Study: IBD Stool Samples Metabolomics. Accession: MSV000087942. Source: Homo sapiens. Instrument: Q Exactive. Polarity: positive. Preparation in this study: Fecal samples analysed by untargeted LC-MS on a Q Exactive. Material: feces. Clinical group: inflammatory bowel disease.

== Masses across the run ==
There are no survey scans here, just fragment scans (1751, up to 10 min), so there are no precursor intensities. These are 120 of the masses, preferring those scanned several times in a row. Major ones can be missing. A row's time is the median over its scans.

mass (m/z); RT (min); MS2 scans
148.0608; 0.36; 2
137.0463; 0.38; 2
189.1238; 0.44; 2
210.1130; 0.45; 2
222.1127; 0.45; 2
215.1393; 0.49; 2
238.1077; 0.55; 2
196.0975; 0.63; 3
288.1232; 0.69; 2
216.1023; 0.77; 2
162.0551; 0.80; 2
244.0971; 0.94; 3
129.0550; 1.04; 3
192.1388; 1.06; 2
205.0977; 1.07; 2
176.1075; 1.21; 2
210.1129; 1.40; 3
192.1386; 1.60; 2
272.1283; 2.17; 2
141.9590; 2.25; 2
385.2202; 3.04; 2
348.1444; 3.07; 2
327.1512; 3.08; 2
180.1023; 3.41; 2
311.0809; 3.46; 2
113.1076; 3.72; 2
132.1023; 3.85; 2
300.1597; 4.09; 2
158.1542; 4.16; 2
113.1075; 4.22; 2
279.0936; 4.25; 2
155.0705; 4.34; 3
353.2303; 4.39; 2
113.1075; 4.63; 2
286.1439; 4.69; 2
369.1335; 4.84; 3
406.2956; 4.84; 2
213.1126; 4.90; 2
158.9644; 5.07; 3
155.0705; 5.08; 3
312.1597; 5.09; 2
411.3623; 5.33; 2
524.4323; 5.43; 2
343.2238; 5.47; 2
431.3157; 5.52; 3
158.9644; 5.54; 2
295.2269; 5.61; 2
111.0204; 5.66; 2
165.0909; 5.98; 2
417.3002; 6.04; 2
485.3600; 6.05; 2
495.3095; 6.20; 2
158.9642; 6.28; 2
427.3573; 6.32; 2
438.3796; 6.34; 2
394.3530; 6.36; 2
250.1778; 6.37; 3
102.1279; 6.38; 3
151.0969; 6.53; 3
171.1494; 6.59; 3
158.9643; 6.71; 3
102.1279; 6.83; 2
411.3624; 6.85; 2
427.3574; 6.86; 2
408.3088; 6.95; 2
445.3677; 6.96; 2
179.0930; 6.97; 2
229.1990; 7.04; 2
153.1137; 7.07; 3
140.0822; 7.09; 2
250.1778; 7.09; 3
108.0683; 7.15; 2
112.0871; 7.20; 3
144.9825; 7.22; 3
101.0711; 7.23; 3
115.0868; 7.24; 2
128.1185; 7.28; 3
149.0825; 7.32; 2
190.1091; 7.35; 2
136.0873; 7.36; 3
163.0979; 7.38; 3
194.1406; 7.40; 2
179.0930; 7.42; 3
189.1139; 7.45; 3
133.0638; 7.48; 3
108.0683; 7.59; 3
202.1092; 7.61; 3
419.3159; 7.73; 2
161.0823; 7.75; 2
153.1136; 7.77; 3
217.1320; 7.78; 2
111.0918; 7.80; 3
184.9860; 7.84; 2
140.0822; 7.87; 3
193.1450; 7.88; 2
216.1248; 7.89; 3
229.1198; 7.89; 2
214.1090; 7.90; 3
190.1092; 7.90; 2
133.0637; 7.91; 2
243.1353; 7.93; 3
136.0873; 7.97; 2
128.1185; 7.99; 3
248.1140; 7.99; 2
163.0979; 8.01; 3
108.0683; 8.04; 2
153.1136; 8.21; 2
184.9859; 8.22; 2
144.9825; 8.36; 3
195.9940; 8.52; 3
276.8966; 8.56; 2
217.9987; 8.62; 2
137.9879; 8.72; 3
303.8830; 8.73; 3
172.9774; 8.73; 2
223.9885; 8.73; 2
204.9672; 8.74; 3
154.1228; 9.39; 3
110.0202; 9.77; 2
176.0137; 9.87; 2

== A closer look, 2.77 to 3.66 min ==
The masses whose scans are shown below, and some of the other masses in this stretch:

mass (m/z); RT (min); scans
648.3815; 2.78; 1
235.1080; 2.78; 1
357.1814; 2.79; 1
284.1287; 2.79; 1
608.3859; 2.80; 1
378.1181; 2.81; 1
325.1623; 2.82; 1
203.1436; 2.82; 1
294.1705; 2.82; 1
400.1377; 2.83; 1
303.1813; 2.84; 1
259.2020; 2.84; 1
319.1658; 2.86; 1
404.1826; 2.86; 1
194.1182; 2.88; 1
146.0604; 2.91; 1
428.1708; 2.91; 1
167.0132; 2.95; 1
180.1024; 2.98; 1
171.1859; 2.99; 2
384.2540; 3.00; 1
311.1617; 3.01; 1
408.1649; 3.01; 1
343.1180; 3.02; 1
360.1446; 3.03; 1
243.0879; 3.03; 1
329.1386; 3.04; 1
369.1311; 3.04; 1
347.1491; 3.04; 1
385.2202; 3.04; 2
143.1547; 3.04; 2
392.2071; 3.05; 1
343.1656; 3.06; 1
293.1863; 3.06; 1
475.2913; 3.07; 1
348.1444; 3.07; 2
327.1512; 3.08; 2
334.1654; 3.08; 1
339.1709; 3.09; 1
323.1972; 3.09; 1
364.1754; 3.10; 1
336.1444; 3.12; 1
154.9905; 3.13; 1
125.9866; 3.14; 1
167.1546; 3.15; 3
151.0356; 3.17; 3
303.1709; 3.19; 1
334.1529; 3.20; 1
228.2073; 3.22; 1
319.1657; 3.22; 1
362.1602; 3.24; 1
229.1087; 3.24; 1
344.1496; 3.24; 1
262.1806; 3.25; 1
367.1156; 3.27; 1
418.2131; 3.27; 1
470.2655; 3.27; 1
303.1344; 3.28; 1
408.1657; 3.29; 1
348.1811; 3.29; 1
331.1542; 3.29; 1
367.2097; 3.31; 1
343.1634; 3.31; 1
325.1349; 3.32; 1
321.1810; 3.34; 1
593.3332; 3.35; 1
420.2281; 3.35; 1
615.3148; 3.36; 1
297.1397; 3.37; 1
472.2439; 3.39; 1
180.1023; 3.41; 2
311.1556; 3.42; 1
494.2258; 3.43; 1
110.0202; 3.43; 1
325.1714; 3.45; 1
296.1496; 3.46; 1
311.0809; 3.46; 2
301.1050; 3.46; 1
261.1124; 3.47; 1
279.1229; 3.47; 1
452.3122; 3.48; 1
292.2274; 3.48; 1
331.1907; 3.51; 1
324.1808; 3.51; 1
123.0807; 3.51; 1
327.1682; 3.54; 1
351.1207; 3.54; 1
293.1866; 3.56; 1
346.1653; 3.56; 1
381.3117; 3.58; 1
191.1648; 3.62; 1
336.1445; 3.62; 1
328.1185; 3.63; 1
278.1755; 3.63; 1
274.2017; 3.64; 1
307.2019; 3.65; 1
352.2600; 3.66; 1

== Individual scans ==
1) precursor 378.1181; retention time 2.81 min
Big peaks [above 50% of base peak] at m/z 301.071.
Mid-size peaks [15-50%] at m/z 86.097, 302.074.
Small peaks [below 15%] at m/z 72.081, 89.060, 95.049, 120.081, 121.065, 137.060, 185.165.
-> Ion formula probably C18H20NO8+. Confidence 0.54.
Peak assignments:
- 89.060: C4H9O2+
- 95.049: C6H7O+
- 121.065: C8H9O+
- 137.060: C8H9O2+
- 301.071: C16H13O6+ (loss of C2H7NO2)

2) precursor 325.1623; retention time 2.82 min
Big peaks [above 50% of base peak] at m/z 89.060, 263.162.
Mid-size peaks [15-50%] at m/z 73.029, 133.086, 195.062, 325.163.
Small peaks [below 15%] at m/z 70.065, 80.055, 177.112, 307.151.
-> Precursor loses H2O to 307.151. Low-mass fragments fit 133.086 C6H13O3+, 89.060 C4H9O2+, 73.029 C3H5O2+, 70.065 C4H8N+. Formula: undetermined. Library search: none.

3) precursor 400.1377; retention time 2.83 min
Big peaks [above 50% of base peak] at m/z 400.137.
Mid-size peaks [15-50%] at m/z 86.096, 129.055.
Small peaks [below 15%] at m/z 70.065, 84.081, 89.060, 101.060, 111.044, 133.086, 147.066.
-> Low-mass fragments fit 147.066 C6H11O4+, 133.086 C6H13O3+, 129.055 C6H9O3+, 111.044 C6H7O2+, 101.060 C5H9O2+, 89.060 C4H9O2+, 86.096 C5H12N+, 84.081 C5H10N+, 70.065 C4H8N+. Candidate ion formulas, none certain: C14H27NO10P+, score 0.23. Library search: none.

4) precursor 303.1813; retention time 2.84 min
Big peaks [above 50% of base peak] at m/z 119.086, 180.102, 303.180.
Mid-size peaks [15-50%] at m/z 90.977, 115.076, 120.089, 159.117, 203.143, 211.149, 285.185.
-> Ion formula probably C15H27O6+. A better scan would help confirm this. Confidence 0.83.
Peak assignments:
- 115.076: C6H11O2+
- 119.086: C9H11+
- 159.117: C12H15+
- 203.143: C14H19O+
- 303.180: precursor

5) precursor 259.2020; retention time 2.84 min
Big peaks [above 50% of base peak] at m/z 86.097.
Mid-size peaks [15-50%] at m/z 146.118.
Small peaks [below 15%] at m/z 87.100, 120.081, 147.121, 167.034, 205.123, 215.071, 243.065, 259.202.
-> Tentatively Leu-leu-ome, COC(=O)C(CC(C)C)NC(=O)C(N)CC(C)C or a related isomer (C13H26N2O3, [M+H]+). Confidence 0.50. Likely class: Carboxylic acids and derivatives.
Peak assignments:
- 86.097: C5H12N+
- 120.081: C8H10N+
- 146.118: C7H16NO2+
- 259.202: precursor

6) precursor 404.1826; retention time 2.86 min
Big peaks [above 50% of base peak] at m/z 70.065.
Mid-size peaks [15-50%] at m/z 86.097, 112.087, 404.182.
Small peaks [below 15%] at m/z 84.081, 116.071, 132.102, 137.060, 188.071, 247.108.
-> Low-mass fragments fit 137.060 C8H9O2+, 132.102 C6H14NO2+, 116.071 C5H10NO2+, 112.087 C5H10N3+, 86.097 C5H12N+, 84.081 C5H10N+, 70.065 C4H8N+. Candidate ion formulas, none certain: C20H26N3O6+, score 0.23. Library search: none.

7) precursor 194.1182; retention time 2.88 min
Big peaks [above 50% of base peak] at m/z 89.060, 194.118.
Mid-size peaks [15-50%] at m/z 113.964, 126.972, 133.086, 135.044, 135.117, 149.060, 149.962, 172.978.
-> Ion formula probably C11H16NO2+. Confidence 0.66.
Peak assignments:
- 135.044: C8H7O2+ (loss of C3H9N)
- 135.117: C10H15+ (loss of CHNO2)
- 149.060: C9H9O2+ (loss of C2H7N)
- 194.118: precursor

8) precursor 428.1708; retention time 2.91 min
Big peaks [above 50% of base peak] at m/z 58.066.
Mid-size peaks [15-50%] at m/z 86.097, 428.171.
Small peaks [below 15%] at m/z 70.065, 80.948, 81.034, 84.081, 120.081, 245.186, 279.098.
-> Low-mass fragments fit 120.081 C8H10N+, 86.097 C5H12N+, 84.081 C5H10N+, 81.034 C5H5O+, 70.065 C4H8N+, 58.066 C3H8N+. Formula: undetermined. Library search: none.

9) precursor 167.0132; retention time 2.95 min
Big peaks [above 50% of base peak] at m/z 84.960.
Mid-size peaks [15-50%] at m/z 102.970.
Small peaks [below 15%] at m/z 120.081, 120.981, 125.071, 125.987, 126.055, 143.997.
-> Likely inorganic or metal-containing ion. Confidence 0.80.

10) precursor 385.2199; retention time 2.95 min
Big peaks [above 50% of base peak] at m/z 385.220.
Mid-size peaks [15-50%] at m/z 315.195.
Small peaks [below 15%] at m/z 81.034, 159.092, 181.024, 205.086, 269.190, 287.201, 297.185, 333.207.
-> Low-mass fragments fit 159.092 C10H11N2+, 81.034 C5H5O+. Formula: undetermined. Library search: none.

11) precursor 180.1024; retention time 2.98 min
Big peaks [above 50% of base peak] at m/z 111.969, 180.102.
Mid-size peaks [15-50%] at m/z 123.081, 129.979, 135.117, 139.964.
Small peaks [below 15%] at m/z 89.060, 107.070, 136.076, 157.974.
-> Composition C10H14NO2+; not identified further. A better scan would help confirm this. Much of the strong signal is not assigned to this ion.

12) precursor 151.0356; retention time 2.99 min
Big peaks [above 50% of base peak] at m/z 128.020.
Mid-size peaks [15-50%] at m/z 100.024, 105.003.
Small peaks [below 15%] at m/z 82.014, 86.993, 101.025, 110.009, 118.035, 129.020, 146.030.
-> Likely magnesium adduct ion: MgC5H7N2O2+. Confidence 0.79.

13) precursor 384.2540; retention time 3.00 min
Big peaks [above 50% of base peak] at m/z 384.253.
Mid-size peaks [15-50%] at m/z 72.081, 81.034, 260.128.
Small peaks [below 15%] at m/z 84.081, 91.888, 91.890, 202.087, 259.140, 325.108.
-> C24H34NO3+; most likely C24H33NO3 as [M+H]+. No structure assigned.

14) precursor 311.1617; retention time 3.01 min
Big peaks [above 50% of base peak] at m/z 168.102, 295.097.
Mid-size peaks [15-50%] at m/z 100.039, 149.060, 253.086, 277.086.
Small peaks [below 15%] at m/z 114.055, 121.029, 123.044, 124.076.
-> Low-mass fragments fit 168.102 C9H14NO2+, 124.076 C7H10NO+, 123.044 C7H7O2+, 114.055 C5H8NO2+, 100.039 C4H6NO2+. Formula: undetermined. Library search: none.

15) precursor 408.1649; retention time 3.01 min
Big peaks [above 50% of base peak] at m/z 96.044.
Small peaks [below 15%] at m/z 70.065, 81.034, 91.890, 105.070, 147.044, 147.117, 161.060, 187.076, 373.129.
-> Ion formula probably C20H26NO8+. A better scan would help confirm this. Confidence 0.89.
Peak assignments:
- 81.034: C5H5O+
- 105.070: C8H9+
- 147.044: C9H7O2+
- 147.117: C11H15+
- 161.060: C10H9O2+
- 187.076: C12H11O2+
- 373.129: C20H21O7+ (loss of H2O + NH3)

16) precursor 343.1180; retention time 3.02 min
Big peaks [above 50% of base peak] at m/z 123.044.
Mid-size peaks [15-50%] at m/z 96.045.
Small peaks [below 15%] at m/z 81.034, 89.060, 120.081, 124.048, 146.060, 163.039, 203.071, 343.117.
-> C19H19O6+; most likely C19H18O6 as [M+H]+. No structure assigned. Confidence 0.77.
Peak assignments:
- 81.034: C5H5O+
- 89.060: C4H9O2+
- 123.044: C7H7O2+
- 163.039: C9H7O3+
- 203.071: C12H11O3+
- 343.117: precursor

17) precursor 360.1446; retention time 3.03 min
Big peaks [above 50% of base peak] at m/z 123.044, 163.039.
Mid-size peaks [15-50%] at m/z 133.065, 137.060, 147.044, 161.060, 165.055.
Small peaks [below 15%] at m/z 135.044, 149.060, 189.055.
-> Appears at about the same time as scan 16, and the two masses fit one molecule, C19H18O6, as [M+H]+ there and [M+NH4]+ here. So this ion is probably C19H22NO6+.
Peak assignments:
- 123.044: C7H7O2+
- 133.065: C9H9O+
- 135.044: C8H7O2+
- 137.060: C8H9O2+
- 147.044: C9H7O2+
- 149.060: C9H9O2+
- 161.060: C10H9O2+
- 163.039: C9H7O3+
- 165.055: C9H9O3+
- 189.055: C11H9O3+

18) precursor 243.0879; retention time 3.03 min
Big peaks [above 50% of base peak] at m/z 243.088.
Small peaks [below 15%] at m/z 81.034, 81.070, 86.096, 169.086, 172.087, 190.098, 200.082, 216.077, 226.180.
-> Likely lumichrome, Cc1cc2nc3[nH]c(=O)[nH]c(=O)c3nc2cc1C (C12H10N4O2, [M+H]+). Confidence 0.89. Likely class: Pteridines and derivatives.
Candidates for C12H10N4O2 [M+H]+, with the chance of each:
- lumichrome, Cc1cc2nc3[nH]c(=O)[nH]c(=O)c3nc2cc1C 89%
- none of these 11%
Peak assignments:
- 81.034: C5H5O+
- 172.087: C10H10N3+ (loss of C2HNO2)
- 200.082: C11H10N3O+ (loss of HNCO)
- 216.077: C11H10N3O2+ (loss of HCN)
- 243.088: precursor

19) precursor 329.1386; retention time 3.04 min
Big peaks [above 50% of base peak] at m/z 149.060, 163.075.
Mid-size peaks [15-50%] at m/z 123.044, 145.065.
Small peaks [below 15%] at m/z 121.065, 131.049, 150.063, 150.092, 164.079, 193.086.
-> Composition C19H21O5+; not identified further. Confidence 1.00.
Candidates, with the chance of each:
- 1,7-bis(3,4-dihydroxyphenyl)-6-hydroxyheptan-3-one, O=C(CCc1ccc(O)c(O)c1)CCC(O)Cc1ccc(O)c(O)c1 as [M+H-H2O]+ 29%
- Hirsutanonol, O=C(CCc1ccc(O)c(O)c1)CC(O)CCc1ccc(O)c(O)c1 as [M+H-H2O]+ 10%
- hirsutanone, O=C(C=CCCc1ccc(O)c(O)c1)CCc1ccc(O)c(O)c1 as [M+H]+ 5%
- none of these 56%
Peak assignments:
- 121.065: C8H9O+
- 123.044: C7H7O2+
- 131.049: C9H7O+
- 145.065: C10H9O+
- 149.060: C9H9O2+
- 163.075: C10H11O2+

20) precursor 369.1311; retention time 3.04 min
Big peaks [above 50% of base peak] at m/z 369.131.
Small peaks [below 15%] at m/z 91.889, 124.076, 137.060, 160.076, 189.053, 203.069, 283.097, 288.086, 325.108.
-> Low-mass fragments fit 124.076 C7H10NO+. Formula: undetermined. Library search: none.

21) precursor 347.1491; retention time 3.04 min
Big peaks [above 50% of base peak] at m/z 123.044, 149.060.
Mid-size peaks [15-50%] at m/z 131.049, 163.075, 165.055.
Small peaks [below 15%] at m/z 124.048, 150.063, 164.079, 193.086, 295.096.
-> Tentatively Hirsutanonol, O=C(CCc1ccc(O)c(O)c1)CC(O)CCc1ccc(O)c(O)c1 or a related isomer (C19H22O6, [M+H]+). Confidence 0.51. Likely class: Diarylheptanoids.
Candidates for C19H22O6 [M+H]+, with the chance of each:
- Hirsutanonol, O=C(CCc1ccc(O)c(O)c1)CC(O)CCc1ccc(O)c(O)c1 23%
- 1,7-bis(3,4-dihydroxyphenyl)-6-hydroxyheptan-3-one, O=C(CCc1ccc(O)c(O)c1)CCC(O)Cc1ccc(O)c(O)c1 21%
- none of these 56%
Peak assignments:
- 123.044: C7H7O2+
- 131.049: C9H7O+
- 149.060: C9H9O2+
- 163.075: C10H11O2+
- 165.055: C9H9O3+
- 193.086: C11H13O3+
- 295.096: C18H15O4+

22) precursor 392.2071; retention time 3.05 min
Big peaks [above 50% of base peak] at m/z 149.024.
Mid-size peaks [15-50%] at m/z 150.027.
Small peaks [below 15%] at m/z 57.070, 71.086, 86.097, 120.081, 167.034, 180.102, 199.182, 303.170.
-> Ion formula probably C21H30NO6+. This spectrum alone may not be enough to confirm it. Confidence 0.59.
Peak assignments:
- 57.070: C4H9+
- 71.086: C5H11+
- 149.024: C8H5O3+
- 167.034: C8H7O4+
- 180.102: C10H14NO2+

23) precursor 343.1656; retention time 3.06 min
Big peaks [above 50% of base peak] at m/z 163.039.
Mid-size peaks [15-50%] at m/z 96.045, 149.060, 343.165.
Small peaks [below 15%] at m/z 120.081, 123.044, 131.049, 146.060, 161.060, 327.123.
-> C19H23N2O4+; most likely C19H19NO4 as [M+NH4]+. No structure assigned. Confidence 0.70.
Peak assignments:
- 96.045: C5H6NO+
- 120.081: C8H10N+
- 123.044: C7H7O2+
- 131.049: C9H7O+
- 146.060: C9H8NO+
- 149.060: C9H9O2+
- 161.060: C10H9O2+
- 163.039: C9H7O3+
- 343.165: precursor

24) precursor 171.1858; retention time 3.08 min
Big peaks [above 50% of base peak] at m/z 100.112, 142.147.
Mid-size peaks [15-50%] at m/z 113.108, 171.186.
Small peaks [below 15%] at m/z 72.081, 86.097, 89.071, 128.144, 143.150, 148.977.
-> C10H23N2+; most likely C10H22N2 as [M+H]+. No structure assigned. Confidence 0.89.
Candidates for C10H22N2 [M+H]+, with the chance of each:
- N,N,N',N'-tetraethylethene-1,2-diamine, CCN(C=CN(CC)CC)CC 17%
- none of these 83%
Peak assignments:
- 72.081: C4H10N+ (loss of C6H13N)
- 86.097: C5H12N+ (loss of C5H11N)
- 100.112: C6H14N+ (loss of C4H9N)
- 113.108: C6H13N2+ (loss of C4H10)
- 128.144: C8H18N+ (loss of C2H5N)
- 171.186: precursor

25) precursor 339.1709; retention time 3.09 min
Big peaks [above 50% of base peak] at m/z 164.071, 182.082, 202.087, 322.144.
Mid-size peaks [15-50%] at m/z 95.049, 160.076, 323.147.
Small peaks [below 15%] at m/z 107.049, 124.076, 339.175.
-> C20H23N2O3+; most likely C20H22N2O3 as [M+H]+. No structure assigned. Confidence 0.70.
Peak assignments:
- 95.049: C6H7O+
- 107.049: C7H7O+
- 124.076: C7H10NO+
- 160.076: C10H10NO+
- 164.071: C9H10NO2+
- 182.082: C9H12NO3+
- 202.087: C12H12NO2+
- 322.144: C20H20NO3+ (loss of NH3)
- 339.175: precursor

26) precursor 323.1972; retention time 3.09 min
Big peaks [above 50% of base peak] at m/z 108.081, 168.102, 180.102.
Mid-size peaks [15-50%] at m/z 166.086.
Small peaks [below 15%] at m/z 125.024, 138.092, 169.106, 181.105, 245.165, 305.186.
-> Ion formula probably C17H27N2O4+. Confidence 0.64.
Peak assignments:
- 108.081: C7H10N+
- 125.024: C6H5O3+
- 138.092: C8H12NO+
- 166.086: C9H12NO2+
- 168.102: C9H14NO2+
- 180.102: C10H14NO2+
- 245.165: C15H21N2O+ (loss of C2H6O3)
- 305.186: C17H25N2O3+ (loss of H2O)

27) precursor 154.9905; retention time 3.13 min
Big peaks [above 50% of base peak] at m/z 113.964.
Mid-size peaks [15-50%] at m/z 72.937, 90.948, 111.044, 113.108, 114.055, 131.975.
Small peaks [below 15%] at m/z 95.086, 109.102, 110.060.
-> Likely iron adduct ion: FeC4H7N2O+. Confidence 0.97.

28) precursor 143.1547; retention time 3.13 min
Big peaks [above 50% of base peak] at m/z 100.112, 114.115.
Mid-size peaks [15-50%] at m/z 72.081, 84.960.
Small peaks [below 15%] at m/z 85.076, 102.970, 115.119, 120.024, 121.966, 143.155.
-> C8H19N2+; most likely C8H18N2 as [M+H]+. No structure assigned. Confidence 0.74.
Peak assignments:
- 72.081: C4H10N+ (loss of C4H9N)
- 85.076: C4H9N2+ (loss of C4H10)
- 100.112: C6H14N+ (loss of C2H5N)
- 143.155: precursor

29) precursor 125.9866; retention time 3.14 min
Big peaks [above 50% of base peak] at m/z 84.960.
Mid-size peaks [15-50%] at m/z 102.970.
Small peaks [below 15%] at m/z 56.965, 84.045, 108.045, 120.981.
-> Likely calcium adduct ion: CaC3H4NO2+. Confidence 0.65.

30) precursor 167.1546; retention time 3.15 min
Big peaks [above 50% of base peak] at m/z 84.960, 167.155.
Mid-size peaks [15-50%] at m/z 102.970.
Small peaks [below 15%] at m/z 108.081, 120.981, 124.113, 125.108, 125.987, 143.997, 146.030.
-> Ion formula probably C10H19N2+. This spectrum alone may not be enough to confirm it. Much of the strong signal is not assigned to this ion.

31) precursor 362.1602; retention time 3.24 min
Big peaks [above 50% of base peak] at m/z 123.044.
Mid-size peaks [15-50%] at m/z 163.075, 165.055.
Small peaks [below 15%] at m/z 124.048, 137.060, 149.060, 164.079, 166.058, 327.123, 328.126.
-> Tentatively 1,7-bis(3,4-dihydroxyphenyl)heptane-3,5-dione, O=C(CCc1ccc(O)c(O)c1)CC(=O)CCc1ccc(O)c(O)c1 or a related isomer (C19H20O6, [M+NH4]+). Confidence 0.50.
Candidates for C19H20O6 [M+NH4]+, with the chance of each:
- 1,7-bis(3,4-dihydroxyphenyl)heptane-3,5-dione, O=C(CCc1ccc(O)c(O)c1)CC(=O)CCc1ccc(O)c(O)c1 28%
- 1,7-bis(3,4-dihydroxyphenyl)-6-hydroxyhept-4-en-3-one, O=C(C=CC(O)Cc1ccc(O)c(O)c1)CCc1ccc(O)c(O)c1 13%
- none of these 59%
Peak assignments:
- 123.044: C7H7O2+
- 137.060: C8H9O2+
- 149.060: C9H9O2+
- 163.075: C10H11O2+
- 165.055: C9H9O3+
- 327.123: C19H19O5+ (loss of H2O + NH3)

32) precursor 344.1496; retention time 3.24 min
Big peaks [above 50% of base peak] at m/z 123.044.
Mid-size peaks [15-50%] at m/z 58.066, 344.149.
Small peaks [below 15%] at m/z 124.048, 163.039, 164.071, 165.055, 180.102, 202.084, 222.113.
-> Composition C19H22NO5+; not identified further. Confidence 0.98.
Peak assignments:
- 58.066: C3H8N+
- 123.044: C7H7O2+
- 163.039: C9H7O3+
- 164.071: C9H10NO2+
- 165.055: C9H9O3+
- 180.102: C10H14NO2+
- 222.113: C12H16NO3+
- 344.149: precursor

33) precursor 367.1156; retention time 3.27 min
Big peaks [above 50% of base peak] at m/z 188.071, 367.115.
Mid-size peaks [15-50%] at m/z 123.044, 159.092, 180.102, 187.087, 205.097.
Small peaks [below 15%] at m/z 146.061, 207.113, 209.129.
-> Comes out with scan 31, and together they fit one molecule, C19H20O6, as [M+NH4]+ there and [M+Na]+ here. So this ion is probably C19H20NaO6+.

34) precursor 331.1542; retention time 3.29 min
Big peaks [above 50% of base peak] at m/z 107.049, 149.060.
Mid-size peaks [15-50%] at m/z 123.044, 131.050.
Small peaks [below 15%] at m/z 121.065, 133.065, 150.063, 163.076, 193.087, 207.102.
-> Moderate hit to 3-Heptanone, 7-(3,4-dihydroxyphenyl)-5-hydroxy-1-(4-hydroxyphenyl)-, O=C(CCc1ccc(O)cc1)CC(O)CCc1ccc(O)c(O)c1; C19H22O5 as [M+H]+. The formula is firmer than the structure. Class: Diarylheptanoids.
Peak assignments:
- 107.049: C7H7O+
- 121.065: C8H9O+
- 123.044: C7H7O2+
- 131.050: C9H7O+
- 133.065: C9H9O+
- 149.060: C9H9O2+
- 163.076: C10H11O2+
- 193.087: C11H13O3+
- 207.102: C12H15O3+

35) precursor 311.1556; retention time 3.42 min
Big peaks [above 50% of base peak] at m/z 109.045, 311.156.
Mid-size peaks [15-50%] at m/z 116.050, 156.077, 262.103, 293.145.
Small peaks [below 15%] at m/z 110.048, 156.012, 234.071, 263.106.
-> Tentative: N-desmethyl-citalopram (C19H19FN2O, [M+H]+), CNCCCC1(c2ccc(F)cc2)OCc2cc(C#N)ccc21, or a close isomer.
Peak assignments:
- 109.045: C7H6F+
- 234.071: C16H9FN+
- 262.103: C18H13FN+
- 293.145: C19H18FN2+ (loss of H2O)
- 311.156: precursor

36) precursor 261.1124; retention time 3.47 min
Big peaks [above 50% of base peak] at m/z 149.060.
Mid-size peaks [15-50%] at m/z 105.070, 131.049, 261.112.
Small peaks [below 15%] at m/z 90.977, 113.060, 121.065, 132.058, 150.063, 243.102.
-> Composition C15H17O4+; not identified further. Confidence 1.00. Likely class: Prenol lipids.
Peak assignments:
- 105.070: C8H9+
- 113.060: C6H9O2+
- 121.065: C8H9O+
- 131.049: C9H7O+
- 132.058: C9H8O+•
- 149.060: C9H9O2+
- 243.102: C15H15O3+ (loss of H2O)
- 261.112: precursor

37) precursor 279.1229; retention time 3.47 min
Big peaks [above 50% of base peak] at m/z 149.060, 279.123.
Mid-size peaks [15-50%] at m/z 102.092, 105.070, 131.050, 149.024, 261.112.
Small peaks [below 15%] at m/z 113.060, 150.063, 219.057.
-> Composition C15H19O5+; not identified further. Confidence 1.00.
Peak assignments:
- 105.070: C8H9+
- 113.060: C6H9O2+
- 131.050: C9H7O+
- 149.024: C8H5O3+
- 149.060: C9H9O2+
- 261.112: C15H17O4+ (loss of H2O)
- 279.123: precursor

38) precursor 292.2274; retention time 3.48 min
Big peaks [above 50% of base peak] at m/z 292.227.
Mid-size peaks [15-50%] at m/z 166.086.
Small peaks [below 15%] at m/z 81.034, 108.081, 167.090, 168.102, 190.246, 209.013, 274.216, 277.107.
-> Composition C18H30NO2+; not identified further. Confidence 0.98.
Peak assignments:
- 81.034: C5H5O+
- 108.081: C7H10N+
- 166.086: C9H12NO2+
- 168.102: C9H14NO2+
- 274.216: C18H28NO+ (loss of H2O)
- 292.227: precursor

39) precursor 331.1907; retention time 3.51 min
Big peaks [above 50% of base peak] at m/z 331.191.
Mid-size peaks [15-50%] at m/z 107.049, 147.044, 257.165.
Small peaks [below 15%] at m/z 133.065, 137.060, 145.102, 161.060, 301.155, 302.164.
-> Composition C20H27O4+; not identified further. Confidence 0.98.
Peak assignments:
- 107.049: C7H7O+
- 133.065: C9H9O+
- 137.060: C8H9O2+
- 145.102: C11H13+
- 147.044: C9H7O2+
- 161.060: C10H9O2+
- 331.191: precursor

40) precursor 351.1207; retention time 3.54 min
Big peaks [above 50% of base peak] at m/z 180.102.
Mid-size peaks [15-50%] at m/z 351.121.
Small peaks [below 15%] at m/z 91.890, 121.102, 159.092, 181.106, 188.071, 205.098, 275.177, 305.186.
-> Ion formula probably C19H20NaO5+. This ion alone may not settle the call. Much of the strong signal is not assigned to this ion.

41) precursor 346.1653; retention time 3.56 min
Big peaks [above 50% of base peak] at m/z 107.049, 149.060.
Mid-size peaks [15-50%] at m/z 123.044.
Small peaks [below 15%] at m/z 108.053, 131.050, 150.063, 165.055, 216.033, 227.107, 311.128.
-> C19H24NO5+; most likely C19H20O5 as [M+NH4]+. No structure assigned. Confidence 0.93. Likely class: Diarylheptanoids.
Peak assignments:
- 107.049: C7H7O+
- 123.044: C7H7O2+
- 131.050: C9H7O+
- 149.060: C9H9O2+
- 165.055: C9H9O3+
- 227.107: C15H15O2+
- 311.128: C19H19O4+ (loss of H2O + NH3)

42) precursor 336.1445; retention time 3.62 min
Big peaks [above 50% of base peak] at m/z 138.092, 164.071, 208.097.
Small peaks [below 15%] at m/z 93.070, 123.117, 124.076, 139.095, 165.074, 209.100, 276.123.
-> Composition C17H22NO6+; not identified further. Confidence 0.94.
Peak assignments:
- 93.070: C7H9+
- 123.117: C9H15+
- 124.076: C7H10NO+
- 138.092: C8H12NO+
- 164.071: C9H10NO2+
- 208.097: C11H14NO3+
- 276.123: C15H18NO4+ (loss of C2H4O2)

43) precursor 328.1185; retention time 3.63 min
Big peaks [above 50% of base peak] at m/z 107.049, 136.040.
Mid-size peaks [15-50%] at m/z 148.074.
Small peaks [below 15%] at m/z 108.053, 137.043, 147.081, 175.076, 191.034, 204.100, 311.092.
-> Ion formula probably C18H18NO5+. Confidence 0.88. Likely class: Benzene and substituted derivatives.
Peak assignments:
- 107.049: C7H7O+
- 136.040: C7H6NO2+
- 147.081: C10H11O+
- 175.076: C11H11O2+
- 191.034: C10H7O4+
- 311.092: C18H15O5+ (loss of NH3)

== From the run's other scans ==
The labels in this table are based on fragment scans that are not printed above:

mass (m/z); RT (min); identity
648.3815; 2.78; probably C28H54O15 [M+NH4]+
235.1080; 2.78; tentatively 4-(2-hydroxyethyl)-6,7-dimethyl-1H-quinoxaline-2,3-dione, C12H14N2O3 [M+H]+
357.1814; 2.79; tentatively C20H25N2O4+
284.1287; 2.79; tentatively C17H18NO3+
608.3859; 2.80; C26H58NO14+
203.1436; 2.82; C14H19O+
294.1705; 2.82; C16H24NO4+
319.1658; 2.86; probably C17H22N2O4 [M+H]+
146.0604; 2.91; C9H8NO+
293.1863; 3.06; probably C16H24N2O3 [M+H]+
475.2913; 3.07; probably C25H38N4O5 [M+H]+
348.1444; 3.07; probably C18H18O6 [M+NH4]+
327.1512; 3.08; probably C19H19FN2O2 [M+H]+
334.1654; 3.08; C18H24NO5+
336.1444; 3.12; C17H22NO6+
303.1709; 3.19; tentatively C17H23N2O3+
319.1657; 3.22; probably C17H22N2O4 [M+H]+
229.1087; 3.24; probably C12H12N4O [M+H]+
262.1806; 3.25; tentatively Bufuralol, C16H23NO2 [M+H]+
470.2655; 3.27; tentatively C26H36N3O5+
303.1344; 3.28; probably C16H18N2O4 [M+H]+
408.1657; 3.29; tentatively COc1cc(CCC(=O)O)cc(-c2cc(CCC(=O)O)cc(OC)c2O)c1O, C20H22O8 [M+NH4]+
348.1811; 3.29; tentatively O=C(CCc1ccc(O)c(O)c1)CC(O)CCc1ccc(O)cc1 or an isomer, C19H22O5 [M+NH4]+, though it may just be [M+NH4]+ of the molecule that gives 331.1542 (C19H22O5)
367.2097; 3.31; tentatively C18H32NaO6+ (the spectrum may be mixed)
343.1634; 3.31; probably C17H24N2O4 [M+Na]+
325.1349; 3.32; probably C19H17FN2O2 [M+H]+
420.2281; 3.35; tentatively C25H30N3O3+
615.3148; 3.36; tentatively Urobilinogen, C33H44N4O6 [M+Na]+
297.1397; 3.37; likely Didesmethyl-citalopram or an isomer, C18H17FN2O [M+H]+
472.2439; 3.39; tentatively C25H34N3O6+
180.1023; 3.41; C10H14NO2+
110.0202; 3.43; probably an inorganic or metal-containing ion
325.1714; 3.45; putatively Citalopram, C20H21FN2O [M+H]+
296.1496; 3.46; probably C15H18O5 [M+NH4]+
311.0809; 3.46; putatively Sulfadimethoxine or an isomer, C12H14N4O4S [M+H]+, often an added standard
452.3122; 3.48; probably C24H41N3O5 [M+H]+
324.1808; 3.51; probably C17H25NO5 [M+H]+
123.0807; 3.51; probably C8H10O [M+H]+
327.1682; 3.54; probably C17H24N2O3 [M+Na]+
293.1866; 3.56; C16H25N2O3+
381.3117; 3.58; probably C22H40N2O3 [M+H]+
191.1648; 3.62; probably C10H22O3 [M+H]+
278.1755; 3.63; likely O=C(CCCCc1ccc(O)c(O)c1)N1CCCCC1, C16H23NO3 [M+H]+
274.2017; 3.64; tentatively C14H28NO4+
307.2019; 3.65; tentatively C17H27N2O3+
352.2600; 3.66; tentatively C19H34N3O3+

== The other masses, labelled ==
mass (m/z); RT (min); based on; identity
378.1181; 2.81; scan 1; tentatively C18H20NO8+
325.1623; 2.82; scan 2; unknown
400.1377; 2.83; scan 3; unknown
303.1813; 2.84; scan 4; tentatively C15H27O6+
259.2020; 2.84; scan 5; tentatively Leu-leu-ome or an isomer, C13H26N2O3 [M+H]+
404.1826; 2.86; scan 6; unknown
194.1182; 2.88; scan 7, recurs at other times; tentatively C11H16NO2+ (perhaps background, or a peak's tail)
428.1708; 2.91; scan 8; unknown
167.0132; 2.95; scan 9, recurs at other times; probably an inorganic or metal-containing ion (perhaps background, or a peak's tail)
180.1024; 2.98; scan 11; probably C10H14NO2+ (the spectrum may be mixed)
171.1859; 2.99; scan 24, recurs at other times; probably C10H22N2 [M+H]+ (perhaps background, or a peak's tail)
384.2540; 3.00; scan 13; probably C24H33NO3 [M+H]+
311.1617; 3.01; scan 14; unknown
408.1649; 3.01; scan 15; tentatively C20H26NO8+
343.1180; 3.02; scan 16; probably C19H18O6 [M+H]+
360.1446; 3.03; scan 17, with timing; probably [M+NH4]+ of the molecule that gives 343.1180 (C19H18O6)
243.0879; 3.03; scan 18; likely lumichrome, C12H10N4O2 [M+H]+
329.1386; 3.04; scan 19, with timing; probably [M+H-H2O]+ of the molecule that gives 347.1491 (tentatively Hirsutanonol or an isomer)
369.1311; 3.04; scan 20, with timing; probably [M+Na]+ of the molecule that gives 347.1491 (tentatively Hirsutanonol or an isomer)
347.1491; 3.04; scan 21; tentatively Hirsutanonol or an isomer, C19H22O6 [M+H]+
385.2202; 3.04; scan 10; unknown
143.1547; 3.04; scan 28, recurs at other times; probably C8H18N2 [M+H]+ (perhaps background, or a peak's tail)
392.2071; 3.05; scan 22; tentatively C21H30NO6+
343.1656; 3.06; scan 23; probably C19H19NO4 [M+NH4]+
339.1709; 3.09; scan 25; probably C20H22N2O3 [M+H]+
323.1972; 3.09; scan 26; tentatively C17H27N2O4+
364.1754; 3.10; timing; probably [M+NH4]+ of the molecule that gives 347.1491 (tentatively Hirsutanonol or an isomer)
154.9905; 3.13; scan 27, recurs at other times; probably an iron adduct ion (perhaps background, or a peak's tail)
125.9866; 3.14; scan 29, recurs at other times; probably a calcium adduct ion (perhaps background, or a peak's tail)
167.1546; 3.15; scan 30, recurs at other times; tentatively C10H19N2+ (the spectrum may be mixed) (perhaps background, or a peak's tail)
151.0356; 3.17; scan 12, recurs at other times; probably a magnesium adduct ion (perhaps background, or a peak's tail)
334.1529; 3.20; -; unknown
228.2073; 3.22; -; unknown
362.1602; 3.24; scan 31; tentatively 1,7-bis(3,4-dihydroxyphenyl)heptane-3,5-dione or an isomer, C19H20O6 [M+NH4]+
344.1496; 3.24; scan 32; C19H22NO5+
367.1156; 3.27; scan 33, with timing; probably [M+Na]+ of the molecule that gives 362.1602 (C19H20O6)
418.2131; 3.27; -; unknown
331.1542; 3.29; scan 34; tentatively 3-Heptanone, 7-(3,4-dihydroxyphenyl)-5-hydroxy-1-(4-hydroxyphenyl)- or an isomer, C19H22O5 [M+H]+
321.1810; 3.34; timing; probably [M+H]+ of the molecule that gives 343.1634 (C17H24N2O4)
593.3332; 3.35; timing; probably [M+H]+ of the molecule that gives 615.3148 (tentatively Urobilinogen)
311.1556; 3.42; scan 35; tentatively N-desmethyl-citalopram or an isomer, C19H19FN2O [M+H]+
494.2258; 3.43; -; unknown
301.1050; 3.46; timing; probably [M+Na]+ of the molecule that gives 296.1496 (C15H18O5)
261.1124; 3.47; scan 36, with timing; probably [M+H-H2O]+ of the molecule that gives 296.1496 (C15H18O5)
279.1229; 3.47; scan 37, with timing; probably [M+H]+ of the molecule that gives 296.1496 (C15H18O5)
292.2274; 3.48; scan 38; C18H30NO2+
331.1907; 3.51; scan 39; C20H27O4+
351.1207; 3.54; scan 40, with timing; probably [M+Na]+ of the molecule that gives 346.1653 (C19H20O5)
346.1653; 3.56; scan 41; probably C19H20O5 [M+NH4]+
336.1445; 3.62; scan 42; C17H22NO6+
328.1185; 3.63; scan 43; tentatively C18H18NO5+

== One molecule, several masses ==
- At 3.02 min, 2 masses probably come from one molecule, C19H18O6: 343.1180 [M+H]+ and 360.1446 [M+NH4]+.
- At 3.04 min, 4 masses probably come from one molecule, tentatively Hirsutanonol or an isomer (C19H22O6): 347.1491 [M+H]+, 369.1311 [M+Na]+, 364.1754 [M+NH4]+ and 329.1386 [M+H-H2O]+.
- At 3.24 min, 2 masses probably come from one molecule, tentatively 1,7-bis(3,4-dihydroxyphenyl)heptane-3,5-dione or an isomer (C19H20O6): 362.1602 [M+NH4]+ and 367.1156 [M+Na]+.
- At 3.31 min, 2 masses probably come from one molecule, C17H24N2O4: 343.1634 [M+Na]+ and 321.1810 [M+H]+.
- At 3.36 min, 2 masses probably come from one molecule, tentatively Urobilinogen (C33H44N4O6): 615.3148 [M+Na]+ and 593.3332 [M+H]+.
- At 3.46 min, 4 masses probably come from one molecule, C15H18O5: 296.1496 [M+NH4]+, 279.1229 [M+H]+, 301.1050 [M+Na]+ and 261.1124 [M+H-H2O]+.
- At 3.56 min, 2 masses probably come from one molecule, C19H20O5: 346.1653 [M+NH4]+ and 351.1207 [M+Na]+.